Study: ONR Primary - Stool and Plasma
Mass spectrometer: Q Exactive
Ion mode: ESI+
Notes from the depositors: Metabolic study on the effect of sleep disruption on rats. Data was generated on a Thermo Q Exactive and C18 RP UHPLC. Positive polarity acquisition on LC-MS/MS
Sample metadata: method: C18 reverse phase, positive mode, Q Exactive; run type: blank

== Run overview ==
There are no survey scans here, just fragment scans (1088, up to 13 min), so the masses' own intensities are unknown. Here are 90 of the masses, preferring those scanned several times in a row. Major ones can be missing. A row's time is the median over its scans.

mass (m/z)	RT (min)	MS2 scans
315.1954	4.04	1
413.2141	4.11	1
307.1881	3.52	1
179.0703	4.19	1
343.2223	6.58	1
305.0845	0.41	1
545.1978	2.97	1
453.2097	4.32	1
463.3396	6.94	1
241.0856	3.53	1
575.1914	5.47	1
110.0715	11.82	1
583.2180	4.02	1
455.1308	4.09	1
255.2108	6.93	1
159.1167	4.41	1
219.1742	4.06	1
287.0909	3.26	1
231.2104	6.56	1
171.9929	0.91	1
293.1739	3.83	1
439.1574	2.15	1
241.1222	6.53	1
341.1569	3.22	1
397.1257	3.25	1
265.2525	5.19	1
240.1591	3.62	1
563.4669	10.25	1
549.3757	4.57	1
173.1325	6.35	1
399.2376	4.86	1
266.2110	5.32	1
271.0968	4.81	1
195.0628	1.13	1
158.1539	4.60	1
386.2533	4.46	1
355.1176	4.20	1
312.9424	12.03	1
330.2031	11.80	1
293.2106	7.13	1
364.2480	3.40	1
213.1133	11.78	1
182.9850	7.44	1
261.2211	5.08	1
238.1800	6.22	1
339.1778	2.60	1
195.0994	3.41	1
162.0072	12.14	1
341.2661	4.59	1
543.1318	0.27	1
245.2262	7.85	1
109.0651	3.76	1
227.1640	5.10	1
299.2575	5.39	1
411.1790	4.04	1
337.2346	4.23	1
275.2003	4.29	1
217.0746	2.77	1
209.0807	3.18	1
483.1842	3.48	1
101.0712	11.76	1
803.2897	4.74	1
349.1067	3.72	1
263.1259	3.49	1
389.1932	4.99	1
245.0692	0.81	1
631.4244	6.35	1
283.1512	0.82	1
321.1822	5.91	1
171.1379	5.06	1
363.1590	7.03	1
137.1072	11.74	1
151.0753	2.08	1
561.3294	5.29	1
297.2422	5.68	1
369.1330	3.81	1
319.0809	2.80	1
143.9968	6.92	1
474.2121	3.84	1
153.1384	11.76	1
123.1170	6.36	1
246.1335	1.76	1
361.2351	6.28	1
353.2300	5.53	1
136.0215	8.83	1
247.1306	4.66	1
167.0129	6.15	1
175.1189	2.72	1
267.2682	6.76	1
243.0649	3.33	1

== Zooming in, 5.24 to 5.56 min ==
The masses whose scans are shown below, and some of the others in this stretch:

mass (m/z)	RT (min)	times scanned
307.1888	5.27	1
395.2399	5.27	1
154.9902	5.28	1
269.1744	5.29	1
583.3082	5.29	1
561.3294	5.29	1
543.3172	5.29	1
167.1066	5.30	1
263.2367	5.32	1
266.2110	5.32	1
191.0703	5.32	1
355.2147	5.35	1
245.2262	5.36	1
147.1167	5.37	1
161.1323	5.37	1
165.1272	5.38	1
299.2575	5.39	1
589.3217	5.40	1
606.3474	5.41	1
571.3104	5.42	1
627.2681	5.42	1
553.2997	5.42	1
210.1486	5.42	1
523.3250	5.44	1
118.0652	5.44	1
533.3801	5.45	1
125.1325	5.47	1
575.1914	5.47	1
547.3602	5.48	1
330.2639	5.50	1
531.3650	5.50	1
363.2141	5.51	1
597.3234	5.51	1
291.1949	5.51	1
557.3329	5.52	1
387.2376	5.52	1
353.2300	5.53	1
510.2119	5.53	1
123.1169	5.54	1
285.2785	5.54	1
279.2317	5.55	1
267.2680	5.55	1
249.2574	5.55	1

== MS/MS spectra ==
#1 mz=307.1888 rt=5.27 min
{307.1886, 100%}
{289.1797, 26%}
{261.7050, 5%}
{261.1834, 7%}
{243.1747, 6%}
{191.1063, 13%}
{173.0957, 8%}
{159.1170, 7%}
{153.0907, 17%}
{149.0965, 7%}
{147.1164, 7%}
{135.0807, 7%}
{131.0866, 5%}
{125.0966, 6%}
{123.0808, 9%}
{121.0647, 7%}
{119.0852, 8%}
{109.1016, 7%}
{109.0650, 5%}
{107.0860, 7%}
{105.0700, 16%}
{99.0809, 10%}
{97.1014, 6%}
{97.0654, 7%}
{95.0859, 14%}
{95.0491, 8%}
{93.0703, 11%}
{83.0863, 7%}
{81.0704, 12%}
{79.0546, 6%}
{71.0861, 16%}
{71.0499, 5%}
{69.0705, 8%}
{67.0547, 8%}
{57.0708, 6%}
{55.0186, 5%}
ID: Precursor loses H2O to 289.1797, CH2O2 to 261.1834. Fragments with one fitting formula: 159.1170 C12H15+, 135.0807 C9H11O+, 125.0966 C8H13O+, 123.0808 C8H11O+, 121.0647 C8H9O+, 119.0852 C9H11+, 109.1016 C8H13+, 109.0650 C7H9O+, 107.0860 C8H11+, 105.0700 C8H9+, 99.0809 C6H11O+, 97.1014 C7H13+, 97.0654 C6H9O+, 95.0859 C7H11+, 95.0491 C6H7O+, 93.0703 C7H9+, 81.0704 C6H9+, 79.0546 C6H7+, 71.0861 C5H11+, 67.0547 C5H7+.

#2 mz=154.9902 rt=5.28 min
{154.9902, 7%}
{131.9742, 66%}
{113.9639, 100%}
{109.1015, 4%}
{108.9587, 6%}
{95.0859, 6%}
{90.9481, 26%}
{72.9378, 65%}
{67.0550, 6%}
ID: Likely inorganic or metal-containing ion.

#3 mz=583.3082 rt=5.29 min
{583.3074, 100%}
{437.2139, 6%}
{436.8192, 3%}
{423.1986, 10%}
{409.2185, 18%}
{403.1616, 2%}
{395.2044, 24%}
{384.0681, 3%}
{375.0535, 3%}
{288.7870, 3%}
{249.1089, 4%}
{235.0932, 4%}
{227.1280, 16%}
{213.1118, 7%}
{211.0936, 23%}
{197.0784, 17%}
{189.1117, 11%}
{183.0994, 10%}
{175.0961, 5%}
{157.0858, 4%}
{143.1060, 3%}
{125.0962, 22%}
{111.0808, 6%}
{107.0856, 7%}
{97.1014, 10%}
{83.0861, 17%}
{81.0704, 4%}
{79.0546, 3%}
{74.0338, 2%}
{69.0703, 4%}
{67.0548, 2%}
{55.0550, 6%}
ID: Tentative composition C28H48NaO11+.
Annotated peaks: m/z 583.3074 C28H48NaO11+ precursor; m/z 437.2139 C21H34NaO8+; m/z 423.1986 C20H32NaO8+; m/z 403.1616 C18H27O10+; m/z 395.2044 C19H32NaO7+; m/z 227.1280 C12H19O4+; m/z 213.1118 C11H17O4+; m/z 211.0936 C9H16NaO4+; m/z 197.0784 C8H14NaO4+; m/z 189.1117 C9H17O4+; m/z 183.0994 C8H16NaO3+; m/z 175.0961 C8H15O4+; m/z 157.0858 C8H13O3+; m/z 143.1060 C8H15O2+; m/z 125.0962 C8H13O+; m/z 111.0808 C7H11O+; m/z 107.0856 C8H11+; m/z 97.1014 C7H13+; m/z 83.0861 C6H11+; m/z 81.0704 C6H9+; m/z 79.0546 C6H7+; m/z 69.0703 C5H9+; m/z 67.0548 C5H7+; m/z 55.0550 C4H7+

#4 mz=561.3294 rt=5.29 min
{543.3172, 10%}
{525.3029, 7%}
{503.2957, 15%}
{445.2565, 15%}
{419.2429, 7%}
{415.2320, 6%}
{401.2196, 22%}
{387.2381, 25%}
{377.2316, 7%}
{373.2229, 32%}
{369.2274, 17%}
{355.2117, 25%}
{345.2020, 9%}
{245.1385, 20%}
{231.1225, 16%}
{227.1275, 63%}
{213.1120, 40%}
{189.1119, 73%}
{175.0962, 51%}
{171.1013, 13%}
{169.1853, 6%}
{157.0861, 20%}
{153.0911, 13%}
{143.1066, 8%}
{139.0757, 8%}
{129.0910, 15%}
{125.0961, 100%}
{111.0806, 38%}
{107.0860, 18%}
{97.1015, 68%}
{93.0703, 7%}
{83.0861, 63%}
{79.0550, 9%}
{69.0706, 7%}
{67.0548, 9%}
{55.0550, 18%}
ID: Tentative composition C28H49O11+.
Annotated peaks: m/z 543.3172 C28H47O10+ (H2O lost); m/z 415.2320 C21H35O8+; m/z 387.2381 C20H35O7+; m/z 373.2229 C19H33O7+; m/z 369.2274 C20H33O6+; m/z 355.2117 C19H31O6+; m/z 245.1385 C12H21O5+; m/z 231.1225 C11H19O5+; m/z 227.1275 C12H19O4+; m/z 213.1120 C11H17O4+; m/z 189.1119 C9H17O4+; m/z 175.0962 C8H15O4+; m/z 171.1013 C9H15O3+; m/z 157.0861 C8H13O3+; m/z 153.0911 C9H13O2+; m/z 143.1066 C8H15O2+; m/z 139.0757 C8H11O2+; m/z 129.0910 C7H13O2+; m/z 125.0961 C8H13O+; m/z 111.0806 C7H11O+; m/z 107.0860 C8H11+; m/z 97.1015 C7H13+; m/z 93.0703 C7H9+; m/z 83.0861 C6H11+; m/z 79.0550 C6H7+; m/z 69.0706 C5H9+; m/z 67.0548 C5H7+; m/z 55.0550 C4H7+

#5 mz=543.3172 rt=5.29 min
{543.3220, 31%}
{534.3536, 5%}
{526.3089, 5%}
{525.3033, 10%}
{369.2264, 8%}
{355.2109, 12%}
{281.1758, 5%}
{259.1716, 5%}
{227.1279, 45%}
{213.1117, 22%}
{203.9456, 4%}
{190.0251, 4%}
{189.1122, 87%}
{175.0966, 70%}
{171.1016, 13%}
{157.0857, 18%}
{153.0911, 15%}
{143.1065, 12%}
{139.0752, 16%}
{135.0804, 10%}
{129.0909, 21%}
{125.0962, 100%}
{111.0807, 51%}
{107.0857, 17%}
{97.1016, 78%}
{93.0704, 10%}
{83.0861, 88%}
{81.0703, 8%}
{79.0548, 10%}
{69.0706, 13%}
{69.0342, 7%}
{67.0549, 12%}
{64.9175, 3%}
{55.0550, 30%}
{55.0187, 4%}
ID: Tentative composition C28H47O10+. This ion alone may not settle the call.
Annotated peaks: m/z 543.3220 C28H47O10+ precursor; m/z 355.2109 C19H31O6+; m/z 281.1758 C16H25O4+; m/z 227.1279 C12H19O4+; m/z 213.1117 C11H17O4+; m/z 189.1122 C9H17O4+; m/z 175.0966 C8H15O4+; m/z 171.1016 C9H15O3+; m/z 157.0857 C8H13O3+; m/z 153.0911 C9H13O2+; m/z 143.1065 C8H15O2+; m/z 139.0752 C8H11O2+; m/z 135.0804 C9H11O+; m/z 129.0909 C7H13O2+; m/z 125.0962 C8H13O+; m/z 111.0807 C7H11O+; m/z 107.0857 C8H11+; m/z 97.1016 C7H13+; m/z 93.0704 C7H9+; m/z 83.0861 C6H11+; m/z 81.0703 C6H9+; m/z 79.0548 C6H7+; m/z 69.0706 C5H9+; m/z 69.0342 C4H5O+; m/z 67.0549 C5H7+; m/z 55.0550 C4H7+; m/z 55.0187 C3H3O+

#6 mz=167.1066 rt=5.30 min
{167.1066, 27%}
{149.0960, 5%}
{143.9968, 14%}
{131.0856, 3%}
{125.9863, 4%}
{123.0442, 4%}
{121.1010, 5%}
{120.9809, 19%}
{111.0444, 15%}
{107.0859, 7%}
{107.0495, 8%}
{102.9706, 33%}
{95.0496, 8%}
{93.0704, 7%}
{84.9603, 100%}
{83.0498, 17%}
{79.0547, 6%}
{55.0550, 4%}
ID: Composition C10H15O2+; not identified further. Much of the strong signal is not assigned to this ion.

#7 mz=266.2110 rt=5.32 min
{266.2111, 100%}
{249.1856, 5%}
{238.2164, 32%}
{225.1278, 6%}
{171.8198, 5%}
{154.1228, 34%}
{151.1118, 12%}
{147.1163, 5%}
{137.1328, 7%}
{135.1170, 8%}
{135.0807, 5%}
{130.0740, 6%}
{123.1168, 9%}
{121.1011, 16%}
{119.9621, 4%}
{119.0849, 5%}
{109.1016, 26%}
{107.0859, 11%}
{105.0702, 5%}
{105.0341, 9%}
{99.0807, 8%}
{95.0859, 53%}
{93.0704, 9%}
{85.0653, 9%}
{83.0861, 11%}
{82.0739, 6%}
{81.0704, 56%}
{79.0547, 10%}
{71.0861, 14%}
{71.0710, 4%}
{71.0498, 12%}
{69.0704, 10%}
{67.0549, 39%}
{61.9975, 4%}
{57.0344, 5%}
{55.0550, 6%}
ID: Tentative composition C16H28NO2+.
Annotated peaks: m/z 266.2111 C16H28NO2+ precursor; m/z 249.1856 C16H25O2+ (NH3 lost); m/z 238.2164 C15H28NO+ (CO lost); m/z 154.1228 C9H16NO+; m/z 151.1118 C10H15O+; m/z 147.1163 C11H15+; m/z 137.1328 C10H17+; m/z 135.1170 C10H15+; m/z 135.0807 C9H11O+; m/z 123.1168 C9H15+; m/z 121.1011 C9H13+; m/z 119.0849 C9H11+; m/z 109.1016 C8H13+; m/z 107.0859 C8H11+; m/z 105.0702 C8H9+; m/z 105.0341 C7H5O+; m/z 99.0807 C6H11O+; m/z 95.0859 C7H11+; m/z 93.0704 C7H9+; m/z 85.0653 C5H9O+; m/z 83.0861 C6H11+; m/z 81.0704 C6H9+; m/z 79.0547 C6H7+; m/z 71.0861 C5H11+; m/z 71.0498 C4H7O+; m/z 69.0704 C5H9+; m/z 67.0549 C5H7+; m/z 57.0344 C3H5O+; m/z 55.0550 C4H7+

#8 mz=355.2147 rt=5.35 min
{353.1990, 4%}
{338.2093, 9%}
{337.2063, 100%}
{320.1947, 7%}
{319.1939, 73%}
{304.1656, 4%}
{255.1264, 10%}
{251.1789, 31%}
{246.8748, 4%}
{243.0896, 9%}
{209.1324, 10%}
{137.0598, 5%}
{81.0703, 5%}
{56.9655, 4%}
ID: Precursor loses 2 H2O to 319.1939. Fragments with one fitting formula: 81.0703 C6H9+.

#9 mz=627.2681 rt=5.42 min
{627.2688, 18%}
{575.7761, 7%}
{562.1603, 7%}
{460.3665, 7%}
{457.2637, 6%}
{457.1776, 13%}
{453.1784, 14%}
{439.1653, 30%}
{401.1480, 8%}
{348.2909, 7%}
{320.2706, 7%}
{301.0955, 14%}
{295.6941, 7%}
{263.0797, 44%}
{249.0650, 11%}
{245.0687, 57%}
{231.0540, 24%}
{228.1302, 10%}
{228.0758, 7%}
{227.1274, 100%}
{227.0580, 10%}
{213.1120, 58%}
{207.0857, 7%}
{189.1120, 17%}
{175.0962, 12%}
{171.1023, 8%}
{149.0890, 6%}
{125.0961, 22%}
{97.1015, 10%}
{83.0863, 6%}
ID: Fragments with one fitting formula: 171.1023 C9H15O3+, 125.0961 C8H13O+, 97.1015 C7H13+.

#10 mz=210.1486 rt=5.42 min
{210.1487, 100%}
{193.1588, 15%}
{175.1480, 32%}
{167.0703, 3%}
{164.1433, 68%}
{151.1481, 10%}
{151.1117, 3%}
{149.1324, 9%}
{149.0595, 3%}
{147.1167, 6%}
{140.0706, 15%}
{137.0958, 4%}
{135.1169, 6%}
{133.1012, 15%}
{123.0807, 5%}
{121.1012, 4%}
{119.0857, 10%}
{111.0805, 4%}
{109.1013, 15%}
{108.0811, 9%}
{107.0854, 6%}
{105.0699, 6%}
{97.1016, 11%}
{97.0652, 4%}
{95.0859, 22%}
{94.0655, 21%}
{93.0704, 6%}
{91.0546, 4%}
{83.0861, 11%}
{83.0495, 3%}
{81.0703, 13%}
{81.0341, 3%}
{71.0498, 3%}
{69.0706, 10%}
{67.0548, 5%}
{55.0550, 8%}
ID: Ion C12H20NO2+, likely [M+H]+ of C12H19NO2; structure open.
Annotated peaks: m/z 210.1487 C12H20NO2+ precursor; m/z 164.1433 C11H18N+ (CH2O2 lost); m/z 151.1481 C11H19+ (CHNO2 lost); m/z 151.1117 C10H15O+ (C2H5NO lost); m/z 149.1324 C11H17+ (CH3NO2 lost); m/z 147.1167 C11H15+ (CH5NO2 lost); m/z 140.0706 C7H10NO2+ (C5H10 lost); m/z 137.0958 C9H13O+ (C3H7NO lost); m/z 135.1169 C10H15+ (C2H5NO2 lost); m/z 133.1012 C10H13+ (C2H7NO2 lost); m/z 123.0807 C8H11O+ (C4H9NO lost); m/z 121.1012 C9H13+ (C3H7NO2 lost); m/z 119.0857 C9H11+ (C3H9NO2 lost); m/z 111.0805 C7H11O+ (C5H9NO lost); m/z 109.1013 C8H13+; m/z 108.0811 C7H10N+; m/z 107.0854 C8H11+; m/z 105.0699 C8H9+; m/z 97.1016 C7H13+; m/z 97.0652 C6H9O+; m/z 95.0859 C7H11+; m/z 94.0655 C6H8N+; m/z 93.0704 C7H9+; m/z 91.0546 C7H7+; m/z 83.0861 C6H11+; m/z 83.0495 C5H7O+; m/z 81.0703 C6H9+; m/z 81.0341 C5H5O+; m/z 71.0498 C4H7O+; m/z 69.0706 C5H9+; m/z 67.0548 C5H7+; m/z 55.0550 C4H7+

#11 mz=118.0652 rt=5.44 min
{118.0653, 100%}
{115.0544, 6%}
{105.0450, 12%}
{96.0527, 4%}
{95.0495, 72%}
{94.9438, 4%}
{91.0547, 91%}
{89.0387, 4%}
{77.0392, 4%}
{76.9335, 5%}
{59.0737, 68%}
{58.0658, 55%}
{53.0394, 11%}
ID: Composition C8H8N+; not identified further.

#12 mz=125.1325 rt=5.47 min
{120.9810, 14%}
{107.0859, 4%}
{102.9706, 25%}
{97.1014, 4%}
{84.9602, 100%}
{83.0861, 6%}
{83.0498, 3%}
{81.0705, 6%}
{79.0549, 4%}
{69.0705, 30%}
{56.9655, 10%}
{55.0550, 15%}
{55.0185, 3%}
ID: Composition C9H17+; not identified further. Much of the strong signal is not assigned to this ion.

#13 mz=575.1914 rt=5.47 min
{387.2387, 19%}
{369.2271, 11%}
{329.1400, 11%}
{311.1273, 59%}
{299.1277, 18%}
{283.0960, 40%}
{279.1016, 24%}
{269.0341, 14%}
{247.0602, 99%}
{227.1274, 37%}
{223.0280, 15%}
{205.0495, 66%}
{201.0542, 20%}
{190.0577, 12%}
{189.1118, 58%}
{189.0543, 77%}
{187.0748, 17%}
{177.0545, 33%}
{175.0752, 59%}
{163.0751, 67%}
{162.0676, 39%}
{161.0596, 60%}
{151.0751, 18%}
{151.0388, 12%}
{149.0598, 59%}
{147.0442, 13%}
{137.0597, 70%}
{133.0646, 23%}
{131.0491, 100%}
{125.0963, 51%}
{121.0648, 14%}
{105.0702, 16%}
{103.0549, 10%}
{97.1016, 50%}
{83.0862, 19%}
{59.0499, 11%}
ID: Formula candidates: C32H31O10+, score 0.73. Top candidate: [M+H]+ of C32H30O10. If C32H31O10+: assigned product ions: 311.1273 C19H19O4+, 299.1277 C18H19O4+, 283.0960 C17H15O4+, 279.1016 C18H15O3+, 247.0602 C13H11O5+, 227.1274 C12H19O4+, 205.0495 C11H9O4+, 201.0542 C12H9O3+, 189.1118 C9H17O4+, 189.0543 C11H9O3+, 187.0748 C12H11O2+, 177.0545 C10H9O3+, 175.0752 C11H11O2+, 163.0751 C10H11O2+, 161.0596 C10H9O2+, 151.0751 C9H11O2+, 151.0388 C8H7O3+, 149.0598 C9H9O2+, 147.0442 C9H7O2+, 137.0597 C8H9O2+, 133.0646 C9H9O+, 131.0491 C9H7O+, 125.0963 C8H13O+, 121.0648 C8H9O+, 105.0702 C8H9+, 103.0549 C8H7+, 97.1016 C7H13+, 83.0862 C6H11+, 59.0499 C3H7O+.

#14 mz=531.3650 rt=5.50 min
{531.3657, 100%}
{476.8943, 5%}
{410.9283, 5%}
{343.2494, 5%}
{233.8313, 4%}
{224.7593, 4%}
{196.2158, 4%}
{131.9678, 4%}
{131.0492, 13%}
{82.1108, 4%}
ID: Tentative composition C30H52NaO6+. This ion alone may not settle the call.

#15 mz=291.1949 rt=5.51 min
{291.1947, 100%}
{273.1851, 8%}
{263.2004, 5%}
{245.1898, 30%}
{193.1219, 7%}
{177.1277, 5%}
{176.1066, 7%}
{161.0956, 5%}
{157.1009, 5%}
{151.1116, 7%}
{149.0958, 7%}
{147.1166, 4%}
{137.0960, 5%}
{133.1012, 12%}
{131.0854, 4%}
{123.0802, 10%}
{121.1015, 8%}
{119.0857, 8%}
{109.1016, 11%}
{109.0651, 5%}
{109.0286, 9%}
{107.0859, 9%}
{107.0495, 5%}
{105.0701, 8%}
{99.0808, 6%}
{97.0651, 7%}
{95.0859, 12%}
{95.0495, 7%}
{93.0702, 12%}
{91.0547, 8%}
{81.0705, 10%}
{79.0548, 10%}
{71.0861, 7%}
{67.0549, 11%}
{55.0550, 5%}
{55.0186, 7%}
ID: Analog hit: FA 18:4;O | [M+H-H2O]+ | delta +15.9949 | +O. (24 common, 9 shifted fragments) Ion formula C18H27O3+. The link is tentative.
Annotated peaks: m/z 291.1947 C18H27O3+ precursor; m/z 273.1851 C18H25O2+ (H2O lost); m/z 245.1898 C17H25O+ (CH2O2 lost); m/z 177.1277 C12H17O+; m/z 161.0956 C11H13O+; m/z 157.1009 C12H13+; m/z 151.1116 C10H15O+; m/z 149.0958 C10H13O+; m/z 147.1166 C11H15+; m/z 137.0960 C9H13O+; m/z 133.1012 C10H13+; m/z 131.0854 C10H11+; m/z 123.0802 C8H11O+; m/z 121.1015 C9H13+; m/z 119.0857 C9H11+; m/z 109.1016 C8H13+; m/z 109.0651 C7H9O+; m/z 107.0859 C8H11+; m/z 107.0495 C7H7O+; m/z 105.0701 C8H9+; m/z 99.0808 C6H11O+; m/z 97.0651 C6H9O+; m/z 95.0859 C7H11+; m/z 95.0495 C6H7O+; m/z 93.0702 C7H9+; m/z 91.0547 C7H7+; m/z 81.0705 C6H9+; m/z 79.0548 C6H7+; m/z 67.0549 C5H7+; m/z 55.0550 C4H7+; m/z 55.0186 C3H3O+

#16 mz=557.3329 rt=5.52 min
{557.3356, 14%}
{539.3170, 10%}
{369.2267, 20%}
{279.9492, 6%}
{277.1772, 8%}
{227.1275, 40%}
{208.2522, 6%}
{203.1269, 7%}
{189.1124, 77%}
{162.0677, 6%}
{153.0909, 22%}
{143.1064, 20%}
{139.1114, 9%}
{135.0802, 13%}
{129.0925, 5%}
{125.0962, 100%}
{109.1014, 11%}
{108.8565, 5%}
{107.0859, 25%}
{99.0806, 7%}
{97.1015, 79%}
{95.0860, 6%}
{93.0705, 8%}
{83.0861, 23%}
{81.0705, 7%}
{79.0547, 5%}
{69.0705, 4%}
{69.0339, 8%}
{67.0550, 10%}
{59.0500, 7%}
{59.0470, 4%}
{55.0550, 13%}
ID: Composition C29H49O10+; not identified further.
Annotated peaks: m/z 557.3356 C29H49O10+ precursor; m/z 369.2267 C20H33O6+; m/z 227.1275 C12H19O4+; m/z 189.1124 C9H17O4+; m/z 153.0909 C9H13O2+; m/z 143.1064 C8H15O2+; m/z 139.1114 C9H15O+; m/z 135.0802 C9H11O+; m/z 125.0962 C8H13O+; m/z 109.1014 C8H13+; m/z 107.0859 C8H11+; m/z 99.0806 C6H11O+; m/z 97.1015 C7H13+; m/z 95.0860 C7H11+; m/z 93.0705 C7H9+; m/z 83.0861 C6H11+; m/z 81.0705 C6H9+; m/z 79.0547 C6H7+; m/z 69.0705 C5H9+; m/z 69.0339 C4H5O+; m/z 67.0550 C5H7+; m/z 59.0500 C3H7O+; m/z 55.0550 C4H7+

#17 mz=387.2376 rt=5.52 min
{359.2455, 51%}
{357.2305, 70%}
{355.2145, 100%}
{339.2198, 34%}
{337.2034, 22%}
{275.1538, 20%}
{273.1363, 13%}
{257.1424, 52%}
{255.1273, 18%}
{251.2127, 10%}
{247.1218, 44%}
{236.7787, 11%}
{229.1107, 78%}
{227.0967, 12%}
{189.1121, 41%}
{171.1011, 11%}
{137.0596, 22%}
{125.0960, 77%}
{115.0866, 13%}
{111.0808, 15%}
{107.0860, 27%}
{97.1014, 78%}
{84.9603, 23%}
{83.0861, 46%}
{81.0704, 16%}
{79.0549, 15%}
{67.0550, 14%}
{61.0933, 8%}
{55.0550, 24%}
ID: Fragments with one fitting formula: 125.0960 C8H13O+, 115.0866 C5H11N2O+, 111.0808 C7H11O+, 107.0860 C8H11+, 97.1014 C7H13+, 83.0861 C6H11+, 81.0704 C6H9+, 79.0549 C6H7+.

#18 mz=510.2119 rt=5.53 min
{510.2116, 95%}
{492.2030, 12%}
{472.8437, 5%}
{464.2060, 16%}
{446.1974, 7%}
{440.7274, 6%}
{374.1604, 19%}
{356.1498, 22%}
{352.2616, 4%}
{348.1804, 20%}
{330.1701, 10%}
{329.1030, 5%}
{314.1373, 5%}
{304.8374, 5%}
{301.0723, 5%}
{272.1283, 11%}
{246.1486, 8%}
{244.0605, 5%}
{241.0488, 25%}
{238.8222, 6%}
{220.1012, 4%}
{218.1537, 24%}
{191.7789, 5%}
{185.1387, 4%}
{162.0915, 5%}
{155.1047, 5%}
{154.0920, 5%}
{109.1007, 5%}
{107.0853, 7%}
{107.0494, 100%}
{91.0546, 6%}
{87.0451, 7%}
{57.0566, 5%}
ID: Composition C28H32NO8+; not identified further.
Annotated peaks: m/z 510.2116 C28H32NO8+ precursor; m/z 492.2030 C28H30NO7+ (H2O lost); m/z 464.2060 C27H30NO6+ (CH2O2 lost); m/z 446.1974 C27H28NO5+ (CH2O2 + H2O lost); m/z 374.1604 C20H24NO6+; m/z 356.1498 C20H22NO5+; m/z 348.1804 C19H26NO5+; m/z 330.1701 C19H24NO4+; m/z 329.1030 C18H17O6+; m/z 272.1283 C16H18NO3+; m/z 246.1486 C15H20NO2+; m/z 244.0605 C13H10NO4+; m/z 218.1537 C14H20NO+; m/z 162.0915 C10H12NO+; m/z 109.1007 C8H13+; m/z 107.0853 C8H11+; m/z 107.0494 C7H7O+; m/z 91.0546 C7H7+; m/z 87.0451 C4H7O2+

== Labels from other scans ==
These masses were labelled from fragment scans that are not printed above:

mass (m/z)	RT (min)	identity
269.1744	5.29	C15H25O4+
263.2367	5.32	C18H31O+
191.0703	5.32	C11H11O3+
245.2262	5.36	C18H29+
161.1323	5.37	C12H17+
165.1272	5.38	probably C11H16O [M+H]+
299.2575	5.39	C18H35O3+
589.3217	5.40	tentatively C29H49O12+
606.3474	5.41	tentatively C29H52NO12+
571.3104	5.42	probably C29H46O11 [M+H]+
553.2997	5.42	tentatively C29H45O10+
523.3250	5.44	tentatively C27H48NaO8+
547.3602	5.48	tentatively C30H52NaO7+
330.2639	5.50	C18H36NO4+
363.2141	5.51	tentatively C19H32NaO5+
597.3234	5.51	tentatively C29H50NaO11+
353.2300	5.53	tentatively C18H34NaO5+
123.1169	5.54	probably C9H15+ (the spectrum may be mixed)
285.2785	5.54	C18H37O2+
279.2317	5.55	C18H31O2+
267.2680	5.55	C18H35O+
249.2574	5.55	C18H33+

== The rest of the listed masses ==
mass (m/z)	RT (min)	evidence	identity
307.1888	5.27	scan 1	no label
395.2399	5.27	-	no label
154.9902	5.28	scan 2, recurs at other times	probably an inorganic or metal-containing ion (perhaps background, or a peak's tail)
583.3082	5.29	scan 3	tentatively C28H48NaO11+
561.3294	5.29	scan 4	tentatively C28H49O11+
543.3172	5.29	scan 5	tentatively C28H47O10+
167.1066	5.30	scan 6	probably C10H15O2+ (the spectrum may be mixed)
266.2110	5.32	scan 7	tentatively C16H28NO2+
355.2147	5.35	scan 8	no label
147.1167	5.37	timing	probably [M+H-H2O]+ of the molecule that gives 165.1272 (C11H16O)
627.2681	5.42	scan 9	no label
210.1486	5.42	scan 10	probably C12H19NO2 [M+H]+
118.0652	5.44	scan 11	probably C8H8N+
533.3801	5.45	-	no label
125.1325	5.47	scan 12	probably C9H17+ (the spectrum may be mixed)
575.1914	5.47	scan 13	no label
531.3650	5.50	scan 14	tentatively C30H52NaO6+
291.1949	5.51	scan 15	C18H27O3+
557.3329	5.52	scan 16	C29H49O10+
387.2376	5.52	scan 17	no label
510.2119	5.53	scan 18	C28H32NO8+

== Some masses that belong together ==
- At 5.38 min, 2 masses probably come from one molecule, C11H16O: 165.1272 [M+H]+ and 147.1167 [M+H-H2O]+.